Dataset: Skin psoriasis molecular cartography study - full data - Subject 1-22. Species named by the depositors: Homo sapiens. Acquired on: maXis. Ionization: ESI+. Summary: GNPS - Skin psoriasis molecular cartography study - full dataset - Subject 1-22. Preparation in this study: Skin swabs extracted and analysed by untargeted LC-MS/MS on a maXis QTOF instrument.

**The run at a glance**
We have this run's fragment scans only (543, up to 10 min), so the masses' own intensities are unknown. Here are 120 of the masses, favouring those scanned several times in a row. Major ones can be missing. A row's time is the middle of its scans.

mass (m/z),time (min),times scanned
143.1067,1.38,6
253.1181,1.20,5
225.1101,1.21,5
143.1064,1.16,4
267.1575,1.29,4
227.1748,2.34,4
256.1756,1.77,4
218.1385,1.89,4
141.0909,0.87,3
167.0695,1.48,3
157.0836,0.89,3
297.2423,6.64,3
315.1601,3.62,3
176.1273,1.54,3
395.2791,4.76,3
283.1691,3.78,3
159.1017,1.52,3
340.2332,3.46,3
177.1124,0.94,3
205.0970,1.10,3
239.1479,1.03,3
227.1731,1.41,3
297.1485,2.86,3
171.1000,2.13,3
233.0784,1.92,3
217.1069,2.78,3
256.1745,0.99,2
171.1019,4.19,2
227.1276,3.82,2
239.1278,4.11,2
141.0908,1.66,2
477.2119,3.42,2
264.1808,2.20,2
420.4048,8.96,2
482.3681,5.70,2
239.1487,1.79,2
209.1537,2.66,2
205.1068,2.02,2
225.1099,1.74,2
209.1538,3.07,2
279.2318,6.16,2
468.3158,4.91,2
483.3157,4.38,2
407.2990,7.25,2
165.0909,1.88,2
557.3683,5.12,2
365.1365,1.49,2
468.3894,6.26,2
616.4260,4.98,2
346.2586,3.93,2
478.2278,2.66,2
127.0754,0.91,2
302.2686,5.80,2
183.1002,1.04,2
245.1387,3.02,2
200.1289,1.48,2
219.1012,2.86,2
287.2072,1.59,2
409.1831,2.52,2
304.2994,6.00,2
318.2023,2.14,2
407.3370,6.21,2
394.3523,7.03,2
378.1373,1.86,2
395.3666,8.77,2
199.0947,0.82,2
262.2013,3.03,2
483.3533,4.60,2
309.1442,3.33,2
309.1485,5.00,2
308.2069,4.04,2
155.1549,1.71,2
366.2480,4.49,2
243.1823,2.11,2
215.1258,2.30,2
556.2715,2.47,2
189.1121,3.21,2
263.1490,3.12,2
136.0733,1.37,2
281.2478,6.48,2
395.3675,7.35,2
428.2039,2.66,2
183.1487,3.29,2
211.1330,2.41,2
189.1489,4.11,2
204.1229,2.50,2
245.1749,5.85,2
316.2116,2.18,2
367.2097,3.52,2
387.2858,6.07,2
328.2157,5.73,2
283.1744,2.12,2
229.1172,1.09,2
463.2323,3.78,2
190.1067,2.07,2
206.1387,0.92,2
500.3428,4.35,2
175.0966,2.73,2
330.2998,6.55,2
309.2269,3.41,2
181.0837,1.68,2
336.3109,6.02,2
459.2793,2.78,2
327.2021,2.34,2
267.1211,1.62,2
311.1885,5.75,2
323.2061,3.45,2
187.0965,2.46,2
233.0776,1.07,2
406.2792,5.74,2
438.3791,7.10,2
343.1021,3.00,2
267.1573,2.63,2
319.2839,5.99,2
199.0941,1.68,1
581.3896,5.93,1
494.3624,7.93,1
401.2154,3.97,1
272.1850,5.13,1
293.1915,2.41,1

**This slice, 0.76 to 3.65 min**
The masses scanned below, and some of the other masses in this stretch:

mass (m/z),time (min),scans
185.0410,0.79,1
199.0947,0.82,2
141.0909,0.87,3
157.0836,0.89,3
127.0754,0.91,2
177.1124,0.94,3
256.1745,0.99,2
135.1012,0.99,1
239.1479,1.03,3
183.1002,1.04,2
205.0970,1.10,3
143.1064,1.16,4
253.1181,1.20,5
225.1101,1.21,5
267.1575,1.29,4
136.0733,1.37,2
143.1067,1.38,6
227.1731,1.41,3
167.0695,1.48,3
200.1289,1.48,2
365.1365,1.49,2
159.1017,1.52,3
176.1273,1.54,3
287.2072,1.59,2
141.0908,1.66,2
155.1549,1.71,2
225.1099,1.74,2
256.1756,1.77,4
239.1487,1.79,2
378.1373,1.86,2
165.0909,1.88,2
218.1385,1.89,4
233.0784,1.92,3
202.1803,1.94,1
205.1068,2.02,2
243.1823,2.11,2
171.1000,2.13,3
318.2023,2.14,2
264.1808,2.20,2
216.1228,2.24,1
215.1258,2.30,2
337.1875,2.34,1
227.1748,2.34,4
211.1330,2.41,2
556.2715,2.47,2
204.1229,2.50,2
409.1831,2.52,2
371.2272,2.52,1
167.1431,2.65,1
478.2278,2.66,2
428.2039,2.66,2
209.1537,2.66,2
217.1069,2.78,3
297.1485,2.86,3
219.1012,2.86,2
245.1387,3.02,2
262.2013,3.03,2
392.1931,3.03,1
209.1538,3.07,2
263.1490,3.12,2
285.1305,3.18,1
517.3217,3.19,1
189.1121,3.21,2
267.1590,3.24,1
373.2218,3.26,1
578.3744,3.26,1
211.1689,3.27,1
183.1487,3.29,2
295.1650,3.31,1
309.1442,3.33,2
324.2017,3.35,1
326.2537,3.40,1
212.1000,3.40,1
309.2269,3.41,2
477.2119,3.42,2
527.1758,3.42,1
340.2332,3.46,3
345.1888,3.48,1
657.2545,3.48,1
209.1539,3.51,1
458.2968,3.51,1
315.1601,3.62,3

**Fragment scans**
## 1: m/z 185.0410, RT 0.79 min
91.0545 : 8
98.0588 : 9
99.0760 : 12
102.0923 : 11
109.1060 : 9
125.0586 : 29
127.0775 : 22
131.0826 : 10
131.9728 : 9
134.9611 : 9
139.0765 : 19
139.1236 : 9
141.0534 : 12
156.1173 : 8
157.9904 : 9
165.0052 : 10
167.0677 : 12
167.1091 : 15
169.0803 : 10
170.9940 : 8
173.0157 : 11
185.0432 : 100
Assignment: Not annotated.

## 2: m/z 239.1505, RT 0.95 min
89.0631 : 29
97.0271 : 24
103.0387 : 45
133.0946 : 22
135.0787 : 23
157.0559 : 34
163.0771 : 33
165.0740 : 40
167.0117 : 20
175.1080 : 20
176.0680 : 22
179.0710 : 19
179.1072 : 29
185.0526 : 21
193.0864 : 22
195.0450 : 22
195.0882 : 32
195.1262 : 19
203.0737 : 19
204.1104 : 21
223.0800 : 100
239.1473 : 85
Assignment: Tentative composition C10H23O6+. This scan alone may not settle the call.

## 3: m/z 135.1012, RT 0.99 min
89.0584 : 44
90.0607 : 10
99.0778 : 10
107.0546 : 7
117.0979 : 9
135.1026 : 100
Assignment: Ion C6H15O3+, likely [M+H]+ of C6H14O3; structure open. (p = 0.93).
Ranked candidates for C6H14O3 [M+H]+:
2-(2-Ethoxyethoxy)ethanol, CCOCCOCCO, p=0.34
other, p=0.66
Peaks:
89.0584 C4H9O2+ (loss of C2H6O)
135.1026 C6H15O3+ (precursor)

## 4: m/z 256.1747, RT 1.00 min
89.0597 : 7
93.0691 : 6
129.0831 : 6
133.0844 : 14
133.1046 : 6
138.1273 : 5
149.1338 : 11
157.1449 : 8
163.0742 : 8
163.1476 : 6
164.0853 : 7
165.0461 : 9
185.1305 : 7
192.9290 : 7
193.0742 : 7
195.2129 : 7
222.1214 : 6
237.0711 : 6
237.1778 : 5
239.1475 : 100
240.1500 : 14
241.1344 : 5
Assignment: Tentatively pentaethylene glycol, OCCOCCOCCOCCOCCO (C10H22O6, [M+NH4]+). This scan alone may not settle the call. (p = 0.67).
Ranked candidates for C10H22O6 [M+NH4]+:
pentaethylene glycol, OCCOCCOCCOCCOCCO, p=0.67
other, p=0.33
Peaks:
89.0597 C4H9O2+
93.0691 C7H9+
239.1475 C10H23O6+ (loss of NH3)

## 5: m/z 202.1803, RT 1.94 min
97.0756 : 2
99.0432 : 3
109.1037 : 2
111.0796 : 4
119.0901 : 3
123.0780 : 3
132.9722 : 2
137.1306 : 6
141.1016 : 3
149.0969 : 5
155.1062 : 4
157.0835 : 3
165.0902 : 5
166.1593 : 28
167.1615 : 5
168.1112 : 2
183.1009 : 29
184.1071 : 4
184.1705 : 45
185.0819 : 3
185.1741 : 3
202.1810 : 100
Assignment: Ion C11H24NO2+, likely [M+H]+ of C11H23NO2; structure open. (p = 0.99).
Peaks:
99.0432 C5H7O2+
111.0796 C7H11O+
166.1593 C11H20N+ (loss of 2 H2O)
184.1705 C11H22NO+ (loss of H2O)
202.1810 C11H24NO2+ (precursor)

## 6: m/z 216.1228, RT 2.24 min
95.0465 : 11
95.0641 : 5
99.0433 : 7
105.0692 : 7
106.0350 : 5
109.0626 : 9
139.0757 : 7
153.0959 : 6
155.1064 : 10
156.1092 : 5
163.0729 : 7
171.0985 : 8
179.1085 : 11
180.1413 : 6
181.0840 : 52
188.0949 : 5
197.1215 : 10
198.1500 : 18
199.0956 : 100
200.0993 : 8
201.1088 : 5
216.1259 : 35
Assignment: Composition C10H18NO4+; not identified further. (p = 0.99).
Peaks:
99.0433 C5H7O2+
105.0692 C8H9+
139.0757 C8H11O2+ (loss of C2H7NO2)
155.1064 C9H15O2+ (loss of CH3NO2)
199.0956 C10H15O4+ (loss of NH3)

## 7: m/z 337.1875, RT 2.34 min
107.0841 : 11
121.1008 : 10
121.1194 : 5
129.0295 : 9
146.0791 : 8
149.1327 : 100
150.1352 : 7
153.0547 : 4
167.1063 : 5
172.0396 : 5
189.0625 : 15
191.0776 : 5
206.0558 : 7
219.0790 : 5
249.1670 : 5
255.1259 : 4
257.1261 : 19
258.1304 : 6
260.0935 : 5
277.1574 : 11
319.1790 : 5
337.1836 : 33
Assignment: Low-mass fragments fit 149.1327 C11H17+, 121.1008 C9H13+. Ranked ion formulas (unconfirmed): C16H25N4O4+, score 0.10.

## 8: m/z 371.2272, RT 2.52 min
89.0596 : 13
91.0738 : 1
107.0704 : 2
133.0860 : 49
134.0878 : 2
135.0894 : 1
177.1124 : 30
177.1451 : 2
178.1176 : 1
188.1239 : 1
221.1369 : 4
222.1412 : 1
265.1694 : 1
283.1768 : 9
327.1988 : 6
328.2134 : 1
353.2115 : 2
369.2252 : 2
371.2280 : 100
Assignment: Composition C16H35O9+; not identified further. (p = 1.00). Class: Organooxygen compounds.
Peaks:
89.0596 C4H9O2+
133.0860 C6H13O3+
177.1124 C8H17O4+
221.1369 C10H21O5+
283.1768 C12H27O7+ (loss of C4H8O2)
327.1988 C14H31O8+ (loss of C2H4O)
371.2280 C16H35O9+ (precursor)

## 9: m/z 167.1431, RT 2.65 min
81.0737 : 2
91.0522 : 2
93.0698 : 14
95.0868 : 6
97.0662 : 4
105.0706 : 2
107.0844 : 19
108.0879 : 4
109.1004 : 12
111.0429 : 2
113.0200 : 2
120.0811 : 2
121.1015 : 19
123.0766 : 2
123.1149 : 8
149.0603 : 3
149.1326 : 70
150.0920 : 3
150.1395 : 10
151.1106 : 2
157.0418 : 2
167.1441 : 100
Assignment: Composition C11H19O+; not identified further. This scan alone may not settle the call. (p = 0.98).
Ranked candidates for C11H18O [M+H]+:
Nopol, CC1(C)C2CC=C(CCO)C1C2, p=0.12
other, p=0.88
Peaks:
93.0698 C7H9+ (loss of C4H10O)
107.0844 C8H11+ (loss of C3H8O)
109.1004 C8H13+ (loss of C3H6O)
121.1015 C9H13+ (loss of C2H6O)
149.1326 C11H17+ (loss of H2O)
167.1441 C11H19O+ (precursor)

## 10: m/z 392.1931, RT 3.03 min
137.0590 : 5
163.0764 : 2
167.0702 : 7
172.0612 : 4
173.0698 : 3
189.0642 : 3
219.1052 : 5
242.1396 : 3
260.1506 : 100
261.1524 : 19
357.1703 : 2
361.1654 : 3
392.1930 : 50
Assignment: Ion C18H26N5O5+, likely [M+H]+ of C18H25N5O5; structure open. (p = 0.95).
Ranked candidates for C18H25N5O5 [M+H]+:
CCCCCC(O)c1cnc2c3ncn(C4OC(CO)C(O)C4O)c3ncn12 (in silico), p=0.19
CCCCCC(O)C#Cc1nc(N)c2ncn(C3OC(CO)C(O)C3O)c2n1, p=0.12
other, p=0.69
Peaks:
137.0590 C8H9O2+
167.0702 C9H11O3+
260.1506 C13H18N5O+
392.1930 C18H26N5O5+ (precursor)

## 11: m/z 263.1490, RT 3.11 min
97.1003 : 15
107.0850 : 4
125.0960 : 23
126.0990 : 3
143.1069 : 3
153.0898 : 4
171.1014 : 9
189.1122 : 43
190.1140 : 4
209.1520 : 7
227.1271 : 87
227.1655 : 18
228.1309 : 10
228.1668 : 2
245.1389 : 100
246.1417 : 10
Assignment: Tentatively the lipid MG 9:1;O2 (C12H22O6, [M+H]+). (p = 0.51).
Peaks:
97.1003 C7H13+
107.0850 C8H11+
125.0960 C8H13O+
153.0898 C9H13O2+
171.1014 C9H15O3+ (loss of C3H8O3)
189.1122 C9H17O4+ (loss of C3H6O2)
227.1271 C12H19O4+ (loss of 2 H2O)
245.1389 C12H21O5+ (loss of H2O)

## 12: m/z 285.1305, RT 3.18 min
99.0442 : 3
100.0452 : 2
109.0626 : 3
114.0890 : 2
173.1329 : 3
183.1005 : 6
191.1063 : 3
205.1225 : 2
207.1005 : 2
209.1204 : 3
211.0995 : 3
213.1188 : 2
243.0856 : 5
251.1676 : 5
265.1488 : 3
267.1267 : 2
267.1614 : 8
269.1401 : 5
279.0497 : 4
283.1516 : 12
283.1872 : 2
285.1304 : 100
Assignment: Appears at about the same time as scan 11, and together they fit one molecule, C12H22O6, as [M+H]+ there and [M+Na]+ here. The ion is then C12H22NaO6+.

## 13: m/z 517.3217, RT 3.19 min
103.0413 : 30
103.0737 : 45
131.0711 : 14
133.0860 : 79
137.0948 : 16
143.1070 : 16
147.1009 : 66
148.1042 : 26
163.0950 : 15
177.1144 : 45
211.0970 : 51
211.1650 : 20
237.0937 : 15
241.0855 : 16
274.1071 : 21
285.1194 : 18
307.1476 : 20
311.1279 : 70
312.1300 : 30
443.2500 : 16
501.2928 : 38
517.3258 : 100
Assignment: Composition C23H49O12+; not identified further. This scan alone may not settle the call.

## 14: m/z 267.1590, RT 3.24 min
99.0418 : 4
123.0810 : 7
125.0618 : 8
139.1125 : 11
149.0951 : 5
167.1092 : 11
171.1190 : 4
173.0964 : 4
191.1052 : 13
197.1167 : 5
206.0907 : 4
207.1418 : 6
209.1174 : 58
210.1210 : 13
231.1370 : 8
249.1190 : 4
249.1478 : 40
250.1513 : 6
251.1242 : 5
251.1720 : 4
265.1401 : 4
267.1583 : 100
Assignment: Ion C15H23O4+, likely [M+H]+ of C15H22O4; structure open. (p = 0.77).
Peaks:
123.0810 C8H11O+
139.1125 C9H15O+
149.0951 C10H13O+
173.0964 C12H13O+
191.1052 C12H15O2+ (loss of C3H8O2)
197.1167 C11H17O3+ (loss of C4H6O)
209.1174 C12H17O3+ (loss of C3H6O)
231.1370 C15H19O2+ (loss of 2 H2O)
249.1478 C15H21O3+ (loss of H2O)
267.1583 C15H23O4+ (precursor)

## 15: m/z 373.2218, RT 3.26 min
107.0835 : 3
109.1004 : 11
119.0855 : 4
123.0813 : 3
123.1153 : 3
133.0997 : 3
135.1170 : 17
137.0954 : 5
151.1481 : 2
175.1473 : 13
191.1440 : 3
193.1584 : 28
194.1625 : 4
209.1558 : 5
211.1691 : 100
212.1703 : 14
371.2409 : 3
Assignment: Tentatively CC1=C(CCC(C)OC2OC(CO)C(O)C(O)C2O)C(C)(C)CC(=O)C1 or a related isomer (C19H32O7, [M+H]+). (p = 0.56). Class: Fatty Acyls.
Peaks:
109.1004 C8H13+
119.0855 C9H11+
135.1170 C10H15+
137.0954 C9H13O+
175.1473 C13H19+
193.1584 C13H21O+
211.1691 C13H23O2+

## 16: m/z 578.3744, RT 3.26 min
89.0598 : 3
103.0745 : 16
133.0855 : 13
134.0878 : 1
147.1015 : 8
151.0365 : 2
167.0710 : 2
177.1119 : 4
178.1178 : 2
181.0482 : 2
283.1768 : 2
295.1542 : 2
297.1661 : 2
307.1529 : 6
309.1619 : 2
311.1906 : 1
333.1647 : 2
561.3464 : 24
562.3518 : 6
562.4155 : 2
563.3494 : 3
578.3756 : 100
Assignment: Ion C25H56NO13+, likely [M+NH4]+ of C25H52O13; structure open. (p = 0.91). Class: Organooxygen compounds.
Ranked candidates for C25H52O13 [M+NH4]+:
COCCOCCOCCOCCOCCOCCOCCOCCOCCOCCOCCOCCO, p=0.53
other, p=0.47
Peaks:
89.0598 C4H9O2+
103.0745 C5H11O2+
133.0855 C6H13O3+
147.1015 C7H15O3+
167.0710 C9H11O3+
177.1119 C8H17O4+
181.0482 C9H9O4+
295.1542 C16H23O5+
307.1529 C17H23O5+
561.3464 C25H53O13+ (loss of NH3)
578.3756 C25H56NO13+ (precursor)

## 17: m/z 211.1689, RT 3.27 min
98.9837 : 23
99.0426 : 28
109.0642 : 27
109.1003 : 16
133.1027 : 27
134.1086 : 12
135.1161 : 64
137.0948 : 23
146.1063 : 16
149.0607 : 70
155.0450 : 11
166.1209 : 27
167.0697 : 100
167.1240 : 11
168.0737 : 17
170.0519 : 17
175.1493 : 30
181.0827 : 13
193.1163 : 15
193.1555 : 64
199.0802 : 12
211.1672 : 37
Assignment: Composition C13H23O2+; not identified further. May be an in-source fragment.

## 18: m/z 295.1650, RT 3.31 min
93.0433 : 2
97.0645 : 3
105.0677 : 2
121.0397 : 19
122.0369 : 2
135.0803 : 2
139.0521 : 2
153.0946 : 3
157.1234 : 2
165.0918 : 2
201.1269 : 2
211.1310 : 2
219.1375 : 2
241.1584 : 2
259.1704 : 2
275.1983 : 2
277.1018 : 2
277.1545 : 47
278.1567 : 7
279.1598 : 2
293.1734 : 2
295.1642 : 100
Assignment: Ion C15H23N2O4+, likely [M+H]+ of C15H22N2O4; structure open. This scan alone may not settle the call. (p = 0.74).
Peaks:
97.0645 C6H9O+
121.0397 C6H5N2O+
135.0803 C9H11O+
211.1310 C12H19O3+ (loss of C3H4N2O)
219.1375 C14H19O2+ (loss of CH4N2O2)
277.1545 C15H21N2O3+ (loss of H2O)
295.1642 C15H23N2O4+ (precursor)

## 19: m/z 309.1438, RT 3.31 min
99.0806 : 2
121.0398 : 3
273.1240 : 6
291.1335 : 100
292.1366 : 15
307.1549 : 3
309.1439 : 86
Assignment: Ion C15H21N2O5+, likely [M+H]+ of C15H20N2O5; structure open. (p = 0.83).
Peaks:
273.1240 C15H17N2O3+ (loss of 2 H2O)
291.1335 C15H19N2O4+ (loss of H2O)
309.1439 C15H21N2O5+ (precursor)

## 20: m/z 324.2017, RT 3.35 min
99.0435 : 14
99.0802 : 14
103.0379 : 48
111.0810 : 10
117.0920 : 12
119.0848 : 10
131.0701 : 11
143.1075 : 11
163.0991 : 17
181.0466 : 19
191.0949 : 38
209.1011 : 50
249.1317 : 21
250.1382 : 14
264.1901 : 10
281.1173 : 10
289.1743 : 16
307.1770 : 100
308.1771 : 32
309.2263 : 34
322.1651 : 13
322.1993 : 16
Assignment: Composition C14H30NO7+; not identified further. (p = 0.99).
Peaks:
99.0435 C5H7O2+
99.0802 C6H11O+
103.0379 C4H7O3+
111.0810 C7H11O+
117.0920 C6H13O2+
119.0848 C9H11+
131.0701 C6H11O3+
143.1075 C8H15O2+
163.0991 C10H13NO+•
191.0949 C11H13NO2+•
209.1011 C8H17O6+
249.1317 C11H21O6+ (loss of C3H9NO)
307.1770 C14H27O7+ (loss of NH3)

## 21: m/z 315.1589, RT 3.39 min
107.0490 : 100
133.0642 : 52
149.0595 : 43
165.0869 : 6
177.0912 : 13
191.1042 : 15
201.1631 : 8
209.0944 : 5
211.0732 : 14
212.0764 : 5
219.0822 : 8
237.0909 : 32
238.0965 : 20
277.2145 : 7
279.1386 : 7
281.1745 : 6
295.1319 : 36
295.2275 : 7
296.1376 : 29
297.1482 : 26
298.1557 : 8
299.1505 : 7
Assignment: [M+H]+ of C19H22O4; probably Platyphyllonol, O=C(CCc1ccc(O)cc1)CC(O)CCc1ccc(O)cc1 or a near isomer. (p = 0.73).
Ranked candidates for C19H22O4 [M+H]+:
Platyphyllonol, O=C(CCc1ccc(O)cc1)CC(O)CCc1ccc(O)cc1, p=0.37
other, p=0.63
Peaks:
107.0490 C7H7O+
133.0642 C9H9O+
149.0595 C9H9O2+
177.0912 C11H13O2+
201.1631 C15H21+
209.0944 C15H13O+
237.0909 C16H13O2+
279.1386 C19H19O2+ (loss of 2 H2O)
297.1482 C19H21O3+ (loss of H2O)

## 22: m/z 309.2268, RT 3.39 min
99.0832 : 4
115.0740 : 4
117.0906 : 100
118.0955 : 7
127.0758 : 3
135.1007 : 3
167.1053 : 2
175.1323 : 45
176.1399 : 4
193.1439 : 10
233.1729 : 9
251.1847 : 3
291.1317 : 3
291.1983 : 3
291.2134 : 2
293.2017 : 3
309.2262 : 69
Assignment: Ion C15H33O6+, likely [M+H]+ of C15H32O6; structure open. (p = 0.97). Class: Organooxygen compounds.
Ranked candidates for C15H32O6 [M+H]+:
PPG (5), CC(O)COC(C)COC(C)COC(C)COC(C)CO, p=0.20
OCCCOCCCOCCCOCCCOCCCO, p=0.10
CC(O)COCC(C)OC(C)COCC(C)OC(C)CO, p=0.08
CC(O)COC(C)COCC(C)OCC(C)OCC(C)O, p=0.05
CC(O)COCC(C)OCC(C)OCC(C)OCC(C)O (in silico), p=0.03
other, p=0.54
Peaks:
117.0906 C6H13O2+
175.1323 C9H19O3+
193.1439 C9H21O4+
233.1729 C12H25O4+ (loss of C3H8O2)
309.2262 C15H33O6+ (precursor)

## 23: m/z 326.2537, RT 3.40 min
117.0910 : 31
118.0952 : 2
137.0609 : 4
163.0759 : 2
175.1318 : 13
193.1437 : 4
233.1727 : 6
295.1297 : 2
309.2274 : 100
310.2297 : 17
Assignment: Comes out with scan 22, and together they fit one molecule, C15H32O6, as [M+H]+ there and [M+NH4]+ here. The ion is then C15H36NO6+.
Ranked candidates for C15H32O6 [M+NH4]+:
OCCCOCCCOCCCOCCCOCCCO, p=0.31
PPG (5), CC(O)COC(C)COC(C)COC(C)COC(C)CO, p=0.12
CC(O)COCC(C)OC(C)COCC(C)OC(C)CO, p=0.04
other, p=0.53
Peaks:
117.0910 C6H13O2+
175.1318 C9H19O3+
233.1727 C12H25O4+
309.2274 C15H33O6+ (loss of NH3)

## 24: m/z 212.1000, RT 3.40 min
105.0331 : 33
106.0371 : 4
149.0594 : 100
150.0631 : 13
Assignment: Likely 2-(2-Hydroxyethoxy)ethyl benzoate, O=C(OCCOCCO)c1ccccc1 (C11H14O4, [M+H]+). What was isolated is the M+1 isotope of that ion. (p = 0.77)

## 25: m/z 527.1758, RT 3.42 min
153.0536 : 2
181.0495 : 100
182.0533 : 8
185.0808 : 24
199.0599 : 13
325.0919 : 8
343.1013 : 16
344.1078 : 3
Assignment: Tentatively COc1cc(C(=O)OCC2OC(Oc3cc(OC)c(OC)c(OC)c3)C(O)C(O)C2O)cc(OC)c1O or a related isomer (C24H30O13, [M+H]+). (p = 0.53). Class: Tannins.
Ranked candidates for C24H30O13 [M+H]+:
COc1cc(C(=O)OCC2OC(Oc3cc(OC)c(OC)c(OC)c3)C(O)C(O)C2O)cc(OC)c1O, p=0.12
COc1cc(OC)c(OC2OC(COC(=O)c3cc(OC)c(O)c(OC)c3)C(O)C(O)C2O)c(OC)c1 (in silico), p=0.04
other, p=0.84
Peaks:
181.0495 C9H9O4+
185.0808 C9H13O4+
199.0599 C9H11O5+
325.0919 C15H17O8+
343.1013 C15H19O9+

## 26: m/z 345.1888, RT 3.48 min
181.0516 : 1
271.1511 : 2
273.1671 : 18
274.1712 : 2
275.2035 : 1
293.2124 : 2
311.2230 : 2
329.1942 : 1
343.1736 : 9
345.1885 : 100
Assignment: Tentatively CCCCOCCOCCOCCOCCOCCC(=O)O or a related isomer (C15H30O7, [M+Na]+). (p = 0.51).
Ranked candidates for C15H30O7 [M+Na]+:
CCCCOCCOCCOCCOCCOCCC(=O)O, p=0.41
other, p=0.59
Peaks:
271.1511 C12H24NaO5+ (loss of C3H6O2)
273.1671 C12H26NaO5+ (loss of C3H4O2)
345.1885 C15H30NaO7+ (precursor)

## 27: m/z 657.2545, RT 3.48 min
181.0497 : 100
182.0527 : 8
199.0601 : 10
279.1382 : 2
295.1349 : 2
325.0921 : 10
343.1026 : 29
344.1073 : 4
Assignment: Tentative composition C34H41O13+. (p = 0.83).
Peaks:
181.0497 C9H9O4+
199.0601 C9H11O5+
325.0921 C15H17O8+
343.1026 C15H19O9+

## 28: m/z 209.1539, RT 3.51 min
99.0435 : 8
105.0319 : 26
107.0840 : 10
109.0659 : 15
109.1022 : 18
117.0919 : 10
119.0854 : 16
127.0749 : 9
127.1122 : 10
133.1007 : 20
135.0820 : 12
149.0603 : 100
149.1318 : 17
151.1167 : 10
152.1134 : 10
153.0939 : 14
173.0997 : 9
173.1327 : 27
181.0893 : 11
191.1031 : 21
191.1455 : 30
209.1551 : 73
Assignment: Composition C13H21O2+; not identified further.

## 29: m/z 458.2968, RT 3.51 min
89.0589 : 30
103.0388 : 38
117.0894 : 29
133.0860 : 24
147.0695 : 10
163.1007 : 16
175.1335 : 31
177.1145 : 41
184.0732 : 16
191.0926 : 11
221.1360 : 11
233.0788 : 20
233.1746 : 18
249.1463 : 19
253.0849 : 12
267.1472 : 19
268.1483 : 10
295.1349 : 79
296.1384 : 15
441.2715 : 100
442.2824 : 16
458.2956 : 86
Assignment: Tentative composition C20H44NO10+. The call may need more than this one scan. (p = 0.51).
Peaks:
89.0589 C4H9O2+
103.0388 C4H7O3+
133.0860 C6H13O3+
175.1335 C9H19O3+
177.1145 C11H15NO+•
191.0926 C8H15O5+
233.0788 C13H13O4+
233.1746 C12H25O4+
249.1463 C15H21O3+
441.2715 C20H41O10+ (loss of NH3)
458.2956 C20H44NO10+ (precursor)

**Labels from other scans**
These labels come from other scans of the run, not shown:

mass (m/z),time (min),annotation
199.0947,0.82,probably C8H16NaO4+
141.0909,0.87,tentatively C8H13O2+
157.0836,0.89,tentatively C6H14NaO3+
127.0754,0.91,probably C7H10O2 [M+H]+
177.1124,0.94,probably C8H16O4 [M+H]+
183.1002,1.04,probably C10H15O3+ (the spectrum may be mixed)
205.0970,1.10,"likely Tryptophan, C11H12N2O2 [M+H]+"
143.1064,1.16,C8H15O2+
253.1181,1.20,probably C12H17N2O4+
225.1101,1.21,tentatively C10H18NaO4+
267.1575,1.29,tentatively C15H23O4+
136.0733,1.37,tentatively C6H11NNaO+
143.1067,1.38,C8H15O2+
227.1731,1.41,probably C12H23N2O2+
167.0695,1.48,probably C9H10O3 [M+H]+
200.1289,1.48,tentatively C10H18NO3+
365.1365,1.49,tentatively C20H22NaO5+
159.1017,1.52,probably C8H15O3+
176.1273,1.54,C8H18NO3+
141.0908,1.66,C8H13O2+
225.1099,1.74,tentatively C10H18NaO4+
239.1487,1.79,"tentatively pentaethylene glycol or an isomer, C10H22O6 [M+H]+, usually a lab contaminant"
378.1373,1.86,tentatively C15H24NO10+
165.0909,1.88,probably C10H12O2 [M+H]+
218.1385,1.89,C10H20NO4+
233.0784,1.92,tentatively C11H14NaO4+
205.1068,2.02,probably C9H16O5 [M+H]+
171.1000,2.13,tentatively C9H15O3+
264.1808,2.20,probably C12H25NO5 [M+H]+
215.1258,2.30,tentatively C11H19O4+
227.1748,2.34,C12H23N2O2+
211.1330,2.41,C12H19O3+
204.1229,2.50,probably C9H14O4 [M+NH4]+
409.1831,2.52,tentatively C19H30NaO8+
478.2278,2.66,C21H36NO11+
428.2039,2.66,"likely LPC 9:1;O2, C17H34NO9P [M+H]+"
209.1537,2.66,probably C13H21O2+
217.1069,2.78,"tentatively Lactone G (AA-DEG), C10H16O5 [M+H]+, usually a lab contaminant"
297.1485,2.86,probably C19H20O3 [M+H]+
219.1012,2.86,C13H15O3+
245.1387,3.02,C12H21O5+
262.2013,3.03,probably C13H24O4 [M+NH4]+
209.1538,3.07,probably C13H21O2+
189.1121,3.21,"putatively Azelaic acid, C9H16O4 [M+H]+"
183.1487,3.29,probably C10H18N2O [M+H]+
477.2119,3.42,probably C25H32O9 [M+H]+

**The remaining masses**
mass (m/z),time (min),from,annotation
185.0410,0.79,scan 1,unassigned
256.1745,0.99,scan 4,"tentatively pentaethylene glycol, C10H22O6 [M+NH4]+, usually a lab contaminant"
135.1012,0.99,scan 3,probably C6H14O3 [M+H]+
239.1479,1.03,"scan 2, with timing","probably [M+H]+ of the molecule that gives 256.1745 (tentatively pentaethylene glycol), usually a lab contaminant"
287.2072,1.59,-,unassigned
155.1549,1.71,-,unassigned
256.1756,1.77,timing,"probably [M+NH4]+ of the molecule that gives 239.1487 (tentatively pentaethylene glycol or an isomer), usually a lab contaminant"
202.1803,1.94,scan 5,probably C11H23NO2 [M+H]+
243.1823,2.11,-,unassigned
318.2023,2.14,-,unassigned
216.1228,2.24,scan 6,C10H18NO4+
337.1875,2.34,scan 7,unassigned
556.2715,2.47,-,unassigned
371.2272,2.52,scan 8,"C16H35O9+, in a PEG-type series, so probably a contaminant"
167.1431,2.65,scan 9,probably C11H19O+
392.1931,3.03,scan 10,probably C18H25N5O5 [M+H]+
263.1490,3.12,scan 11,"tentatively MG 9:1;O2, C12H22O6 [M+H]+"
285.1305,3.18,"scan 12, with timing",probably [M+Na]+ of the molecule that gives 263.1490 (tentatively MG 9:1;O2)
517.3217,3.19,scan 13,probably C23H49O12+
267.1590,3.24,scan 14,probably C15H22O4 [M+H]+
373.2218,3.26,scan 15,"tentatively CC1=C(CCC(C)OC2OC(CO)C(O)C(O)C2O)C(C)(C)CC(=O)C1 or an isomer, C19H32O7 [M+H]+"
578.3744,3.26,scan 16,probably C25H52O13 [M+NH4]+
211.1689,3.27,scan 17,probably C13H23O2+
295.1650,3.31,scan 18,probably C15H22N2O4 [M+H]+
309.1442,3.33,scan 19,probably C15H20N2O5 [M+H]+
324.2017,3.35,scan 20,C14H30NO7+
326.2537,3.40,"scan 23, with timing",probably [M+NH4]+ of the molecule that gives 309.2269 (C15H32O6)
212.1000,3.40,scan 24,perhaps an isotope peak of C11H15O4+
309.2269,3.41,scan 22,probably C15H32O6 [M+H]+
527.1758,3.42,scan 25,"tentatively COc1cc(C(=O)OCC2OC(Oc3cc(OC)c(OC)c(OC)c3)C(O)C(O)C2O)cc(OC)c1O or an isomer, C24H30O13 [M+H]+"
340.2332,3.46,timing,"probably [M+NH4]+ of the molecule that gives 345.1888 (tentatively CCCCOCCOCCOCCOCCOCCC(=O)O or an isomer), usually a lab contaminant"
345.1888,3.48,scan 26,"tentatively CCCCOCCOCCOCCOCCOCCC(=O)O or an isomer, C15H30O7 [M+Na]+, usually a lab contaminant"
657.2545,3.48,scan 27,tentatively C34H41O13+
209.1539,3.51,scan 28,probably C13H21O2+
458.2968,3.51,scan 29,tentatively C20H44NO10+
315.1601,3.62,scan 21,"likely Platyphyllonol or an isomer, C19H22O4 [M+H]+"

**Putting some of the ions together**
- At 0.99 min, 2 masses probably come from one molecule, tentatively pentaethylene glycol (C10H22O6), usually a lab contaminant: 256.1745 [M+NH4]+ and 239.1479 [M+H]+.
- At 1.79 min, 2 masses probably come from one molecule, tentatively pentaethylene glycol or an isomer (C10H22O6), usually a lab contaminant: 239.1487 [M+H]+ and 256.1756 [M+NH4]+.
- At 3.12 min, 2 masses probably come from one molecule, tentatively MG 9:1;O2 (C12H22O6): 263.1490 [M+H]+ and 285.1305 [M+Na]+.
- At 3.41 min, 2 masses probably come from one molecule, C15H32O6: 309.2269 [M+H]+ and 326.2537 [M+NH4]+.
- At 3.48 min, 2 masses probably come from one molecule, tentatively CCCCOCCOCCOCCOCCOCCC(=O)O or an isomer (C15H30O7), usually a lab contaminant: 345.1888 [M+Na]+ and 340.2332 [M+NH4]+.